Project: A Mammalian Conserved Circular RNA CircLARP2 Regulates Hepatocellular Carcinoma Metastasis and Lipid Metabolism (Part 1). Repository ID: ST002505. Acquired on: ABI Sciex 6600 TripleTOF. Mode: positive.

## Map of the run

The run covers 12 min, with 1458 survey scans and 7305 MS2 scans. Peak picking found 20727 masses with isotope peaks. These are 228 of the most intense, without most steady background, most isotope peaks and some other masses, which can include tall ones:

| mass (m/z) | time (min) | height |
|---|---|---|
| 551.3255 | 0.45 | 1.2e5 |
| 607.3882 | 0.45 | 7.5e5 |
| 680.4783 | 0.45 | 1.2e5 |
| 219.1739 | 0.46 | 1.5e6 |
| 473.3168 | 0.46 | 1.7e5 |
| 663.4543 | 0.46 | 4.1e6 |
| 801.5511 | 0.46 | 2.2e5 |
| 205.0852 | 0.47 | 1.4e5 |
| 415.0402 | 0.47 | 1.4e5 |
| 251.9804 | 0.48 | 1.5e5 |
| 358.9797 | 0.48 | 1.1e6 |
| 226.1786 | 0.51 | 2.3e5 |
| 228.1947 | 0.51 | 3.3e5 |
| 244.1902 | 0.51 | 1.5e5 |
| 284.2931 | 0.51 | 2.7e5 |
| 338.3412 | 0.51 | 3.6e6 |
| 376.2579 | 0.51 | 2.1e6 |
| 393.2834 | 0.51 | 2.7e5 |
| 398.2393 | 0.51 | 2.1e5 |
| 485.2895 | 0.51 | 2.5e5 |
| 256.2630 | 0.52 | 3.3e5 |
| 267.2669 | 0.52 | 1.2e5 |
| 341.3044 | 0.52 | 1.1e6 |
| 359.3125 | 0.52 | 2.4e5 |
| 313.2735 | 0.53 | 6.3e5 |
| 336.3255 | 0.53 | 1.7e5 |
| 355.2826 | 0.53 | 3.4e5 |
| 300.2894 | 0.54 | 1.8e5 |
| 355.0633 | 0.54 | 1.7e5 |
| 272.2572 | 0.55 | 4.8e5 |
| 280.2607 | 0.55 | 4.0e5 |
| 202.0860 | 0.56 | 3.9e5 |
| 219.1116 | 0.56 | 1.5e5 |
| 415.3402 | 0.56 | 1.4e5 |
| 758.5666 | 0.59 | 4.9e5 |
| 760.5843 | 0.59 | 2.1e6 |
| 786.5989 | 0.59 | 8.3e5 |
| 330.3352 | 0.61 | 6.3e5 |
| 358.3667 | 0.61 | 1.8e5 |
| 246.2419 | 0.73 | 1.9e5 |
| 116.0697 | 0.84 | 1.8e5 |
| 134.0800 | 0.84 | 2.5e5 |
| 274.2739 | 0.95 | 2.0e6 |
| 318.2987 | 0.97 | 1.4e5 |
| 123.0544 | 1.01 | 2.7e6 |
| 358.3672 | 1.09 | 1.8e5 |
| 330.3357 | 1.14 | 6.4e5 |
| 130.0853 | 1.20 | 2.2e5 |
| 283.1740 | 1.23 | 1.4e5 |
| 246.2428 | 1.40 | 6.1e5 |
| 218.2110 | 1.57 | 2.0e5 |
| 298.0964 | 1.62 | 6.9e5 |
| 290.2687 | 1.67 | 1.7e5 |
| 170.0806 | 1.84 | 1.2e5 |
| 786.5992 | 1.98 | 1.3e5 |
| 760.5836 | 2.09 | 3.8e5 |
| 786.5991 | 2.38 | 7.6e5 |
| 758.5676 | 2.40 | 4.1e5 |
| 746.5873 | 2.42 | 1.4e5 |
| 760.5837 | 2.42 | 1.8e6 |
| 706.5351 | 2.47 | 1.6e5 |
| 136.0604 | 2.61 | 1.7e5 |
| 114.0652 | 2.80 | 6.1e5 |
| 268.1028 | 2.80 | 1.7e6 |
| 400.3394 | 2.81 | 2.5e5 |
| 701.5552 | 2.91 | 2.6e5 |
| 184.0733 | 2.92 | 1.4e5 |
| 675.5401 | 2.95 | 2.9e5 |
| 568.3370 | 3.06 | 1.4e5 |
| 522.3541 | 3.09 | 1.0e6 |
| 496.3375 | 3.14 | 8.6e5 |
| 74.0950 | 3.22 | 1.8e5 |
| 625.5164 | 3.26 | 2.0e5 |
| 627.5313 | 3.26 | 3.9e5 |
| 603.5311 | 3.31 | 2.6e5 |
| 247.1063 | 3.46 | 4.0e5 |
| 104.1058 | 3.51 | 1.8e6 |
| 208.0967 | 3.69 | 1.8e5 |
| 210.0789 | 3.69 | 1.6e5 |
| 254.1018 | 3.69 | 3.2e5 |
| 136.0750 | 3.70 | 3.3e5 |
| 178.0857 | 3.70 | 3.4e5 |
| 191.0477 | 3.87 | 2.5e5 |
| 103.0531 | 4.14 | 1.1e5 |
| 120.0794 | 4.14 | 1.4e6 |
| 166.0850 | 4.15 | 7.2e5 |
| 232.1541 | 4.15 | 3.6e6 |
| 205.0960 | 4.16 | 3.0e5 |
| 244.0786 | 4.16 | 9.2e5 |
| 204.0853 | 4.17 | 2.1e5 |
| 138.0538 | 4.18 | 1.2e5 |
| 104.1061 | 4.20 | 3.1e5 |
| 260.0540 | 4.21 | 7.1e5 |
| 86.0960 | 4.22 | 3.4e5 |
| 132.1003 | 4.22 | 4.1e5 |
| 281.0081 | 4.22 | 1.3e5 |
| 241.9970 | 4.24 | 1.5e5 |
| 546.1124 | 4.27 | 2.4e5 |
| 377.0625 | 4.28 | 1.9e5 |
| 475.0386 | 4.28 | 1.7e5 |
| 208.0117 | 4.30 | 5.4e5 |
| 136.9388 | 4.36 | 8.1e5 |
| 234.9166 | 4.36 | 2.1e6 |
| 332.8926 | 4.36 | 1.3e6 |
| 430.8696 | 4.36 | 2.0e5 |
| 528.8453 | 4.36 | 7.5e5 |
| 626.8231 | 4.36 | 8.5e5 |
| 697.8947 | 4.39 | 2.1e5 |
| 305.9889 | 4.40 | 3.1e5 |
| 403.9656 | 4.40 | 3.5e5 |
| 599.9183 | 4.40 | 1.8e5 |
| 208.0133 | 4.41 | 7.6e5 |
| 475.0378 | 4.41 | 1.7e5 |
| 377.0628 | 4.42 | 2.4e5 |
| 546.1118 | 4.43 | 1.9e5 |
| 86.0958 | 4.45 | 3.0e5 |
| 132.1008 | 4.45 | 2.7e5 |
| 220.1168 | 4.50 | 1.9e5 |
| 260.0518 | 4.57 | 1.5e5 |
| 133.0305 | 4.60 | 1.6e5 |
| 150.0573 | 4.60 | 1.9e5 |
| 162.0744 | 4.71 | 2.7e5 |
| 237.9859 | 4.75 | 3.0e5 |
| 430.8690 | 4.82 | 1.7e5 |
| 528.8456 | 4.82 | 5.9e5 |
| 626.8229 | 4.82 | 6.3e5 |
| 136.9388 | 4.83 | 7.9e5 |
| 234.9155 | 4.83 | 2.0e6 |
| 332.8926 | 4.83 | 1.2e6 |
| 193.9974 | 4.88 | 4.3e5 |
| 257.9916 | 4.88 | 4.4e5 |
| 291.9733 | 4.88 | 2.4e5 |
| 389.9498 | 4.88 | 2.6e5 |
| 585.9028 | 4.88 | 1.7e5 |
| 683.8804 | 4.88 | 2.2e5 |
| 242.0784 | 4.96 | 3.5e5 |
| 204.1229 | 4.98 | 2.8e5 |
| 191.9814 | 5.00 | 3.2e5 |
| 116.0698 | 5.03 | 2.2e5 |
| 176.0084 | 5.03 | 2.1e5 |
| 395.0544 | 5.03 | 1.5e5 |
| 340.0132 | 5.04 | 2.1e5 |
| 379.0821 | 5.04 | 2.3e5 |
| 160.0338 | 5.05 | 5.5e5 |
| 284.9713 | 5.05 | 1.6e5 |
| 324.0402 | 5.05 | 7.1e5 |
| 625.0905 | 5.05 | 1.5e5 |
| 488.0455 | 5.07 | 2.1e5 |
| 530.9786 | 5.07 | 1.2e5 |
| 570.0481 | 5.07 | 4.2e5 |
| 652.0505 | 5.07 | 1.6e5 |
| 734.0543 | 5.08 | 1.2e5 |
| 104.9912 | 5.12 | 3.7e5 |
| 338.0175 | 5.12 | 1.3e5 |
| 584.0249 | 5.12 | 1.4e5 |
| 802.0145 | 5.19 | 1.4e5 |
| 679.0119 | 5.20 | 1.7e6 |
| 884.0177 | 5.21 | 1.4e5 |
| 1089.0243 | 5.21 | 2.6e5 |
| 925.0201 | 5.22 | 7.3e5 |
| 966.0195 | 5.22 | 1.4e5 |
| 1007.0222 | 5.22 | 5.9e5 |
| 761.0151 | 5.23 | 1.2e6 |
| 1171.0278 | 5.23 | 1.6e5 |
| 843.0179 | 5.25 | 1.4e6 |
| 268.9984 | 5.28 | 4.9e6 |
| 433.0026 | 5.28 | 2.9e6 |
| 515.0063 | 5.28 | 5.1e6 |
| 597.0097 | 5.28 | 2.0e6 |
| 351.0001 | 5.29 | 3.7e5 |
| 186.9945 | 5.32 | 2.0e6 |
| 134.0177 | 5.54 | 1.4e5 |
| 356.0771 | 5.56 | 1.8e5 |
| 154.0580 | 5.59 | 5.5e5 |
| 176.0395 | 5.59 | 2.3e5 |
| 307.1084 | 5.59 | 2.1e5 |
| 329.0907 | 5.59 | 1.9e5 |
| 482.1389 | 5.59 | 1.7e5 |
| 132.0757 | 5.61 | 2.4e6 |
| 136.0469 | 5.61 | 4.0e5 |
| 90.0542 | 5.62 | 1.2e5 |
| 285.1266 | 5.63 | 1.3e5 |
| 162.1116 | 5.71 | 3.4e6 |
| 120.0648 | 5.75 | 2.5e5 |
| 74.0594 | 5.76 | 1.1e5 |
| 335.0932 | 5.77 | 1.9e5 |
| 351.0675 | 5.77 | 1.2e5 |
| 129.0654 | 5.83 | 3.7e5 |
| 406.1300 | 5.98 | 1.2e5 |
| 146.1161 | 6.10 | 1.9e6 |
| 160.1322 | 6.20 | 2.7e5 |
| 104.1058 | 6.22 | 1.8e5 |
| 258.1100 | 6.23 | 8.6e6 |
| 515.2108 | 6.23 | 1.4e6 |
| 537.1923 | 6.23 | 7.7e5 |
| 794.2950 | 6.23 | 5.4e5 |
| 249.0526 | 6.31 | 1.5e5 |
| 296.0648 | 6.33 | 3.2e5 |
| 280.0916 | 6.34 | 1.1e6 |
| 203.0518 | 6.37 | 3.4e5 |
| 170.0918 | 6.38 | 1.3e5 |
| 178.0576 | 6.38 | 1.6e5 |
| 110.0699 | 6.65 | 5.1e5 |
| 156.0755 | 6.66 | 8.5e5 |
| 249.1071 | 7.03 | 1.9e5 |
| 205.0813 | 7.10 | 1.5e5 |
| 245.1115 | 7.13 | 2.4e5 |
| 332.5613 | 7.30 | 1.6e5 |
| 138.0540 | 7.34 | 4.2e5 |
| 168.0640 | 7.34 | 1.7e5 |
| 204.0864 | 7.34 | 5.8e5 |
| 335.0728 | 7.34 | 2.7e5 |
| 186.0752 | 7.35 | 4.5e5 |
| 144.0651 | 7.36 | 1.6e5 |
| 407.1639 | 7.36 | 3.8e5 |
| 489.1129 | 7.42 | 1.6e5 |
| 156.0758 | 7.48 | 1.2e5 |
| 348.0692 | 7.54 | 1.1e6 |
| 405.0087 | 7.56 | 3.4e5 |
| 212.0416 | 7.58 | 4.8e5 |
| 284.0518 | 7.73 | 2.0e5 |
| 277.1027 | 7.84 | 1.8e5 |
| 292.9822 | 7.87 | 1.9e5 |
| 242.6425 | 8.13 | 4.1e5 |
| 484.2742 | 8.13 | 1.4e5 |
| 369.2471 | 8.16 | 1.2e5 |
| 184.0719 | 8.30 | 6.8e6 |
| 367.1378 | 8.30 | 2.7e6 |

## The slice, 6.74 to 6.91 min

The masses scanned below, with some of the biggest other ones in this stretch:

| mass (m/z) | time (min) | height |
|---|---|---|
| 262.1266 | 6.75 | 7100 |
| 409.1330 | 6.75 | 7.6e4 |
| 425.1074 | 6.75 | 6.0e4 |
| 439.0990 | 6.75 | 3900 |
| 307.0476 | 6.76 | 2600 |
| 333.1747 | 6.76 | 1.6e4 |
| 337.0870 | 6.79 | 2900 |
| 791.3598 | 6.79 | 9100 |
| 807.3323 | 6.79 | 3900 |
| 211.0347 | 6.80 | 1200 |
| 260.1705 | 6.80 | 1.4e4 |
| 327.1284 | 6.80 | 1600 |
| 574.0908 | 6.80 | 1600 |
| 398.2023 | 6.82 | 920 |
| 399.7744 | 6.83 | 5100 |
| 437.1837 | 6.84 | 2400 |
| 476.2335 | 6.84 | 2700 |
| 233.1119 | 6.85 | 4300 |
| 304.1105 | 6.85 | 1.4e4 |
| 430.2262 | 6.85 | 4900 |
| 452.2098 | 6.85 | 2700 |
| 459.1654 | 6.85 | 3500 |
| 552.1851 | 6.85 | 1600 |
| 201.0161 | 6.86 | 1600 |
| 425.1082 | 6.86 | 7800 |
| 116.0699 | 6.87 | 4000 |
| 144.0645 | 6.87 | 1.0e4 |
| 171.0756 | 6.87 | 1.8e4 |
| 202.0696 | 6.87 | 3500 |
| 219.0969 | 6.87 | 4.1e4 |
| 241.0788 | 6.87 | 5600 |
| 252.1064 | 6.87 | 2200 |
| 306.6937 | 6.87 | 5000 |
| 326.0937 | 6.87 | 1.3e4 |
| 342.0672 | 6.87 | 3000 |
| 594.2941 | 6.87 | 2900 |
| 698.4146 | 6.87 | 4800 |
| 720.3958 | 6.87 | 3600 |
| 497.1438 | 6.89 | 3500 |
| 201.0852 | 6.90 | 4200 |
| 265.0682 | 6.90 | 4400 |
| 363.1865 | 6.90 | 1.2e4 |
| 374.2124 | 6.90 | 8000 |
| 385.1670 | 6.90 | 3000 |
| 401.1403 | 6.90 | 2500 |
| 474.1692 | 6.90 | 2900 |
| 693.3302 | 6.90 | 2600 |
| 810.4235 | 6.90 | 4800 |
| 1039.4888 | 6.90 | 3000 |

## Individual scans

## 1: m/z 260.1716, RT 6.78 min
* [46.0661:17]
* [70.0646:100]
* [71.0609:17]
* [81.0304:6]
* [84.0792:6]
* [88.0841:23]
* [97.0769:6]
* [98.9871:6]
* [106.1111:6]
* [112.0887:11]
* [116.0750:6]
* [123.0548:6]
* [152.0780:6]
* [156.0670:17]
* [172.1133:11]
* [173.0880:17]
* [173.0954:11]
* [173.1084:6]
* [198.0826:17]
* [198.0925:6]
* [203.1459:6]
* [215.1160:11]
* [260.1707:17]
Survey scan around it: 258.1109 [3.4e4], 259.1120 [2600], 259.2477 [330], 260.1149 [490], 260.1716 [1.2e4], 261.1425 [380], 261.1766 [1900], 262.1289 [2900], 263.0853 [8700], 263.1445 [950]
C10H22N5O3+; most likely C10H21N5O3 as [M+H]+. No structure assigned. Likely class: Carboxylic acids and derivatives.
Peaks: 260.1707 C10H22N5O3+ (precursor) | 123.0548 C6H7N2O+ | 97.0769 C5H9N2+ | 84.0792 C5H10N+ | 71.0609 C3H7N2+ | 70.0646 C4H8N+ | 46.0661 C2H8N+
Ranked candidates for C10H21N5O3 [M+H]+: CN(C)C(=N)NCCCC(N)C(=O)NCC(=O)O (in silico) 22% | not listed 78%

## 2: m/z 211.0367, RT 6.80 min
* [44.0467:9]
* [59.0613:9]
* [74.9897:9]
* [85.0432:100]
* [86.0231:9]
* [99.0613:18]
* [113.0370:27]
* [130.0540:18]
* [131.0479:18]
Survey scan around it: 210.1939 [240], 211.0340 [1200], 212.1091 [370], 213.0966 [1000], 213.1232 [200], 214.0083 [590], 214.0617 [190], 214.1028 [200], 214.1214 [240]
Fragments with one fitting formula: 86.0231 C3H4NO2+. No formula scored well. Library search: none.

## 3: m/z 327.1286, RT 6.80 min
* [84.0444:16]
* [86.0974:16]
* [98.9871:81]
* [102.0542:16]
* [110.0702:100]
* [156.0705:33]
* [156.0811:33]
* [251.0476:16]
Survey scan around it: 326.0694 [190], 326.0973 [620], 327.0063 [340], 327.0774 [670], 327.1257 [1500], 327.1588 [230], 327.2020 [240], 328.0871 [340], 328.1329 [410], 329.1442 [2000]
Fragments with one fitting formula: 156.0811 C11H10N+, 102.0542 C4H8NO2+, 86.0974 C5H12N+, 84.0444 C4H6NO+. Possible markers: 86.0974 (leucine or isoleucine immonium), 84.0444 (glutamate or glutamine fragment). No formula scored well. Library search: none. The spectrum may be mixed.

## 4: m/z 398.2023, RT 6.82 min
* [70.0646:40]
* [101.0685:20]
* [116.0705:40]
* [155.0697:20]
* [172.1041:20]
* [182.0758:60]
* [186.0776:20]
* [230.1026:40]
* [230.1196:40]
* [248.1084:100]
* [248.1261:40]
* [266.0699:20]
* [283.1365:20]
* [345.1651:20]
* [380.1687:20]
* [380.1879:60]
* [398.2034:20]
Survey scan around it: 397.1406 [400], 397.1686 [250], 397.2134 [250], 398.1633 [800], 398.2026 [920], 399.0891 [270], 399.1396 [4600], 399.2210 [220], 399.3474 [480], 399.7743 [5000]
Fragments with one fitting formula: 116.0705 C5H10NO2+, 70.0646 C4H8N+. Possible markers: 70.0646 (proline immonium). No formula scored well. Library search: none. The spectrum may be mixed.

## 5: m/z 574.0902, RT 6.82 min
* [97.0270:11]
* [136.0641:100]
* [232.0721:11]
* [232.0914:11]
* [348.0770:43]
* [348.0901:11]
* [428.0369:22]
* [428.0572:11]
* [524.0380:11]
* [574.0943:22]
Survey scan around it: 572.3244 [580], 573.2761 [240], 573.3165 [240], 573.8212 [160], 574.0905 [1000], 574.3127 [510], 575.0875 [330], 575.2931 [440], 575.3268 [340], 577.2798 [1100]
C16H26N5O14P2+; most likely C16H25N5O14P2 as [M+H]+. No structure assigned. The spectrum may be mixed.
Peaks: 574.0943 C16H26N5O14P2+ (precursor) | 428.0369 C10H16N5O10P2+ | 232.0914 C8H14N3O5+
Ranked candidates for C16H25N5O14P2 [M+H]+: CC1OC(OP(=O)(O)OP(=O)(O)OCC2OC(n3cnc4c(N)ncnc43)C(O)C2O)C(O)C(O)C1O 22% | Nc1ncnc2c1ncn2C1OC(COP(=O)(O)OP(=O)(O)C2OC(CO)C(O)C(O)C2O)C(O)C1O 18% | COC1OC(COP(=O)(O)OP(=O)(O)OCC2OC(n3cnc4c(N)ncnc43)C(O)C2O)C(O)C1O 8% | CC(OP(=O)(OCC1OC(n2cnc3c(N)ncnc32)C(O)C1O)OP(=O)(O)O)C(O)C(O)C(O)C=O 8% | not listed 44%

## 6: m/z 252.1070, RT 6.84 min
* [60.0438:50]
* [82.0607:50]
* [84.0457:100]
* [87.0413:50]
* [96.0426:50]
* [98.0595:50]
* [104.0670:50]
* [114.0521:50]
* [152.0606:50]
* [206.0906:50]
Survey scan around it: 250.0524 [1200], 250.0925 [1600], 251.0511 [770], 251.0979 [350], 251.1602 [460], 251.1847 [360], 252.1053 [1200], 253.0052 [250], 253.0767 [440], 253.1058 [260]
Best ion formula, uncertain: C9H18NO7+. This scan alone may not settle the call.

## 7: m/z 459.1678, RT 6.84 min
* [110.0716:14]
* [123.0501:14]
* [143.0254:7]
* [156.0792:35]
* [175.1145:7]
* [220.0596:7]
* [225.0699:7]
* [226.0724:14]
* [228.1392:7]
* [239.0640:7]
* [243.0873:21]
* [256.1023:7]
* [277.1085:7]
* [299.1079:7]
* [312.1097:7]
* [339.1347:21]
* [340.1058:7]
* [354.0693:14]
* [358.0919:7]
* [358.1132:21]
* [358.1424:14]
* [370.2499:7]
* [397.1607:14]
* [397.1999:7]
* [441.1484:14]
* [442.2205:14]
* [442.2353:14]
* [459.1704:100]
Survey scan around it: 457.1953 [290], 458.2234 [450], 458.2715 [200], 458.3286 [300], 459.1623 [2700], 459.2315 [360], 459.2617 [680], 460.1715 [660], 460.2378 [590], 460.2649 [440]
[2M+Na]+ of C8H14N2O5, probably CC(NC(=O)CCC(N)C(=O)O)C(=O)O. Likely class: Carboxylic acids and derivatives. Another ion of the same compound would help confirm this.
Peaks: 459.1704 C16H28N4NaO10+ (precursor) | 358.1424 C11H24N3O10+ | 339.1347 C10H24N2NaO9+ | 312.1097 C14H18NO7+ | 256.1023 C8H18NO8+ | 228.1392 C15H18NO+ | 226.0724 C10H12NO5+ | 225.0699 C6H13N2O7+ | 110.0716 C5H8N3+

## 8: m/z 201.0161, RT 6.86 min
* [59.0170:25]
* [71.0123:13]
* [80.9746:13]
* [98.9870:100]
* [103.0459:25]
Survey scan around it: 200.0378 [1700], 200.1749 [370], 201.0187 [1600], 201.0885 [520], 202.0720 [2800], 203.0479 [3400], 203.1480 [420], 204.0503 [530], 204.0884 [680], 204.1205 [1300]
Best ion formula, uncertain: C4H10O7P+. Some main peaks are unassigned, so the spectrum may be mixed.

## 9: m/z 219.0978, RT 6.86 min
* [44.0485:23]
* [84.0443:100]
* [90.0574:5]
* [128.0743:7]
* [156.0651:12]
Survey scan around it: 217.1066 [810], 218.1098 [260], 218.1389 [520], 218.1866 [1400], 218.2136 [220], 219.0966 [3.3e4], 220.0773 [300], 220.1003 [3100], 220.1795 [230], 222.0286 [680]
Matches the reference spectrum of Gamma-Glutamylalanine. Formula C8H14N2O5, ion [M+H]+, structure NC(CCC(=O)NC(C)C(=O)O)C(=O)O. (Organic acids and derivatives > Carboxylic acids and derivatives).
Peaks: 156.0651 C7H10NO3+ (CH5NO2 lost) | 84.0443 C4H6NO+ | 44.0485 C2H6N+

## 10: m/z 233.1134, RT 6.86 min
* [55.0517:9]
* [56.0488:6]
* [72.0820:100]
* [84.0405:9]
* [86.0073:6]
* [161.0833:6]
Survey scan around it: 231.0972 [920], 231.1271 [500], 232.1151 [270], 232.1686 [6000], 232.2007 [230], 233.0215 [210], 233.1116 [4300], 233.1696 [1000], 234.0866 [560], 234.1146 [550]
Likely H-val-asp-oh, CC(C)C(N)C(=O)NC(CC(=O)O)C(=O)O or a close isomer (C9H16N2O5, [M+H]+). Likely class: Carboxylic acids and derivatives.
Peaks: 72.0820 C4H10N+ | 56.0488 C3H6N+

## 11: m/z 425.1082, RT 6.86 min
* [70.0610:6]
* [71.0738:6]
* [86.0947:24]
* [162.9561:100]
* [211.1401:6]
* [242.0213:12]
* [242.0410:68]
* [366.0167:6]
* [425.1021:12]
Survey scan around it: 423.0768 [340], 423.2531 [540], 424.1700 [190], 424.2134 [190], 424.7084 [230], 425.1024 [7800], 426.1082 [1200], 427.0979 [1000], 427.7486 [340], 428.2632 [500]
Tentative formulas, best first: C16H23N2NaO8P+, score 0.20. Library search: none.

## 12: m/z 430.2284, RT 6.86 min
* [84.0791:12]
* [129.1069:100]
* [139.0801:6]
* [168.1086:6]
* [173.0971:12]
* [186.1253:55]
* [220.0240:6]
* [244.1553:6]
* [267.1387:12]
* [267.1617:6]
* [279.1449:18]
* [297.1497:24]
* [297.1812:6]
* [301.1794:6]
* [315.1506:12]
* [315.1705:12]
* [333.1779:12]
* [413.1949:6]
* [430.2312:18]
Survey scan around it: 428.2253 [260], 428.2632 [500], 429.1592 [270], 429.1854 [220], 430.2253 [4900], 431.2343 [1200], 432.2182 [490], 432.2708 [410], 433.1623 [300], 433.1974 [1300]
Ion formula C18H32N5O7+; adduct and structure open. This scan alone may not settle the call.

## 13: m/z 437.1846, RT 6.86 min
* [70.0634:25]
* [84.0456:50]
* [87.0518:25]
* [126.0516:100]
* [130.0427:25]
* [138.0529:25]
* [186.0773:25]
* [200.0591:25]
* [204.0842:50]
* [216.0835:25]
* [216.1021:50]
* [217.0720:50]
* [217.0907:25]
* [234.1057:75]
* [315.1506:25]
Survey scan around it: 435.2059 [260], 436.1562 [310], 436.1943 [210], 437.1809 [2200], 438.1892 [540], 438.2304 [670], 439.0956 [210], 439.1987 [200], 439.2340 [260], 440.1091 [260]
Appears at about the same time as scan 7, and together they fit one molecule, C8H14N2O5, as [2M+Na]+ there and [2M+H]+ here. That would make the ion C16H29N4O10+.
Peaks: 315.1506 C9H23N4O8+ | 216.1021 C13H14NO2+ | 216.0835 C4H14N3O7+ | 186.0773 C8H12NO4+ | 84.0456 C4H6NO+

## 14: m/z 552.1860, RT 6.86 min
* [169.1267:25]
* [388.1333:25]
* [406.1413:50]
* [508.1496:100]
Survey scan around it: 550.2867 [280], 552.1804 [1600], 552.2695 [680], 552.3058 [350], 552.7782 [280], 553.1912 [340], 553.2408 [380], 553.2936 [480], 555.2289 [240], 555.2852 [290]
Best ion formula, uncertain: C20H35NNaO15+. This scan alone may not settle the call.

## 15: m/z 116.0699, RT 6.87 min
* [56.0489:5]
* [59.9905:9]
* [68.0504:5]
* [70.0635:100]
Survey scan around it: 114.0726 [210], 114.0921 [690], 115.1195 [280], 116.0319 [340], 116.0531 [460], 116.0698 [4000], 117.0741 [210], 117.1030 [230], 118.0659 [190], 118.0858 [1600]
Ion formula C5H10NO2+; adduct and structure open.

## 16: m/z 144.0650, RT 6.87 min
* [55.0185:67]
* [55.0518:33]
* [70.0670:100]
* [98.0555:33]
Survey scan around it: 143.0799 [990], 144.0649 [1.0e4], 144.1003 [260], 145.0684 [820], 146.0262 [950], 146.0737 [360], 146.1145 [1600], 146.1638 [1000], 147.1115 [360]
Best ion formula, uncertain: C6H10NO3+. This scan alone may not settle the call. Some main peaks are unassigned, so the spectrum may be mixed.

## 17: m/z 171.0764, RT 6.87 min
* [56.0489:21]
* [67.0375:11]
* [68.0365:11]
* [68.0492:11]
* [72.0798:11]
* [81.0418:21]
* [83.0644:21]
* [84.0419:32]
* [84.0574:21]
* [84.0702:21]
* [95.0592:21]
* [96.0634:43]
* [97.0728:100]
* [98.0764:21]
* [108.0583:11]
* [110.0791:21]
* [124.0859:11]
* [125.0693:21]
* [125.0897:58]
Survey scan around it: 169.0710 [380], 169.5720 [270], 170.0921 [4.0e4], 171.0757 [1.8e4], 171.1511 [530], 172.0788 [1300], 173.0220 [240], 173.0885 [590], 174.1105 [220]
Best ion formula, uncertain: C7H11N2O3+. This scan alone may not settle the call.

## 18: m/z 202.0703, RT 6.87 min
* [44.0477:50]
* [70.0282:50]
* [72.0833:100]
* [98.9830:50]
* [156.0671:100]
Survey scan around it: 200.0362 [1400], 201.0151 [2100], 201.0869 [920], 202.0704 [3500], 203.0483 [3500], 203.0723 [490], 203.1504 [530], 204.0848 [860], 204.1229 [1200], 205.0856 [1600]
Ion formula C8H12NO5+; adduct and structure open. Another ion of the same compound would help confirm this. Some main peaks are unassigned, so the spectrum may be mixed.

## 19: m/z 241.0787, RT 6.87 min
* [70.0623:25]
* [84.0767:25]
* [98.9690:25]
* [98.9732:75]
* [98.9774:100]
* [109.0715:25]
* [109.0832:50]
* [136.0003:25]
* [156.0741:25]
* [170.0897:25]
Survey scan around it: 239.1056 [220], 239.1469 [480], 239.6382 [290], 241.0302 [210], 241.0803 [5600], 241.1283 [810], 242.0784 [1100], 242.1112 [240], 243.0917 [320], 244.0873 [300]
Comes out with scan 9, and the two masses fit one molecule, C8H14N2O5, as [M+H]+ there and [M+Na]+ here. So this ion is probably C8H14N2NaO5+.

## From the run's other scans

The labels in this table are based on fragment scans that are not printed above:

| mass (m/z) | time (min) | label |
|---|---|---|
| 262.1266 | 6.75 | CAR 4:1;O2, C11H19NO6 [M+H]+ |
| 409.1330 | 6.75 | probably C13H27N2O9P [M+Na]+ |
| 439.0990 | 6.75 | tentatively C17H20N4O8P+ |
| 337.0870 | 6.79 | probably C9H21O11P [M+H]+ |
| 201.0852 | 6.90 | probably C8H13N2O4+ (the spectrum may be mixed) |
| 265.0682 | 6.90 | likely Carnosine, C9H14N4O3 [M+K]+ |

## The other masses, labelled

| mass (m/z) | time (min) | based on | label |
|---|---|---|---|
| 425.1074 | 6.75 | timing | probably [M+K]+ of the molecule that gives 409.1330 (C13H27N2O9P) |
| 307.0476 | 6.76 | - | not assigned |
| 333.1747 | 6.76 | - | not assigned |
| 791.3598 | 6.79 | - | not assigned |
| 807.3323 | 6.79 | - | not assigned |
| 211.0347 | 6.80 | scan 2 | not assigned |
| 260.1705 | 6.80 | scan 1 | probably C10H21N5O3 [M+H]+ |
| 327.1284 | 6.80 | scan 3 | not assigned |
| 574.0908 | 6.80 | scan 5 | probably C16H25N5O14P2 [M+H]+ (the spectrum may be mixed) |
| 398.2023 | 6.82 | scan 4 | not assigned |
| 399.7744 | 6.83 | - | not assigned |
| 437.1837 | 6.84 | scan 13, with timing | probably [2M+H]+ of the molecule that gives 219.0969 (putatively Gamma-Glutamylalanine) |
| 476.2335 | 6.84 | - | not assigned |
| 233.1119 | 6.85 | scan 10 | likely H-val-asp-oh or an isomer, C9H16N2O5 [M+H]+ |
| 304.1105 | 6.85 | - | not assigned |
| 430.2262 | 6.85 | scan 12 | probably C18H32N5O7+ |
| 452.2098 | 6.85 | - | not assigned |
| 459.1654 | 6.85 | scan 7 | likely CC(NC(=O)CCC(N)C(=O)O)C(=O)O, C8H14N2O5 [2M+Na]+ |
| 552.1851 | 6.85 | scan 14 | tentatively C20H35NNaO15+ |
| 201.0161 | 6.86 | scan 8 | tentatively C4H10O7P+ (the spectrum may be mixed) |
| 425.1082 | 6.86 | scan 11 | not assigned |
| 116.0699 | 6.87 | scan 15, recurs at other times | probably C5H10NO2+ (perhaps background, or a peak's tail) |
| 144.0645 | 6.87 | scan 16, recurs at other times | tentatively C6H10NO3+ (the spectrum may be mixed) (perhaps background, or a peak's tail) |
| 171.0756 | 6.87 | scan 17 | tentatively C7H11N2O3+ |
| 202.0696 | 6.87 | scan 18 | probably C8H12NO5+ (the spectrum may be mixed) |
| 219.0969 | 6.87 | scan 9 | putatively Gamma-Glutamylalanine, C8H14N2O5 [M+H]+ |
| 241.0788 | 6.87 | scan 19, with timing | probably [M+Na]+ of the molecule that gives 219.0969 (putatively Gamma-Glutamylalanine) |
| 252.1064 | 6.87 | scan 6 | tentatively C9H18NO7+ |
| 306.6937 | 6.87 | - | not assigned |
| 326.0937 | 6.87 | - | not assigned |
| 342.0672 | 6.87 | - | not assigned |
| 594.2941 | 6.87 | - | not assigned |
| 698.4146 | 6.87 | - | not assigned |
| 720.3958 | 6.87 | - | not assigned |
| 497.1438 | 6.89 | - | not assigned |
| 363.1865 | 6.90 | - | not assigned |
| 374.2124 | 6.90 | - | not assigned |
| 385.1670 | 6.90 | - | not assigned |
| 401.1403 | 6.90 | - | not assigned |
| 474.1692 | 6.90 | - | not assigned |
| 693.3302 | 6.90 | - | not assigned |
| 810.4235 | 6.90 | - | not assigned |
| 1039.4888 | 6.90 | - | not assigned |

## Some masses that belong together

- At 6.75 min, 2 masses probably come from one molecule, C13H27N2O9P: 409.1330 [M+Na]+ and 425.1074 [M+K]+.
- At 6.87 min, 3 masses probably come from one molecule, putatively Gamma-Glutamylalanine (C8H14N2O5): 219.0969 [M+H]+, 241.0788 [M+Na]+ and 437.1837 [2M+H]+.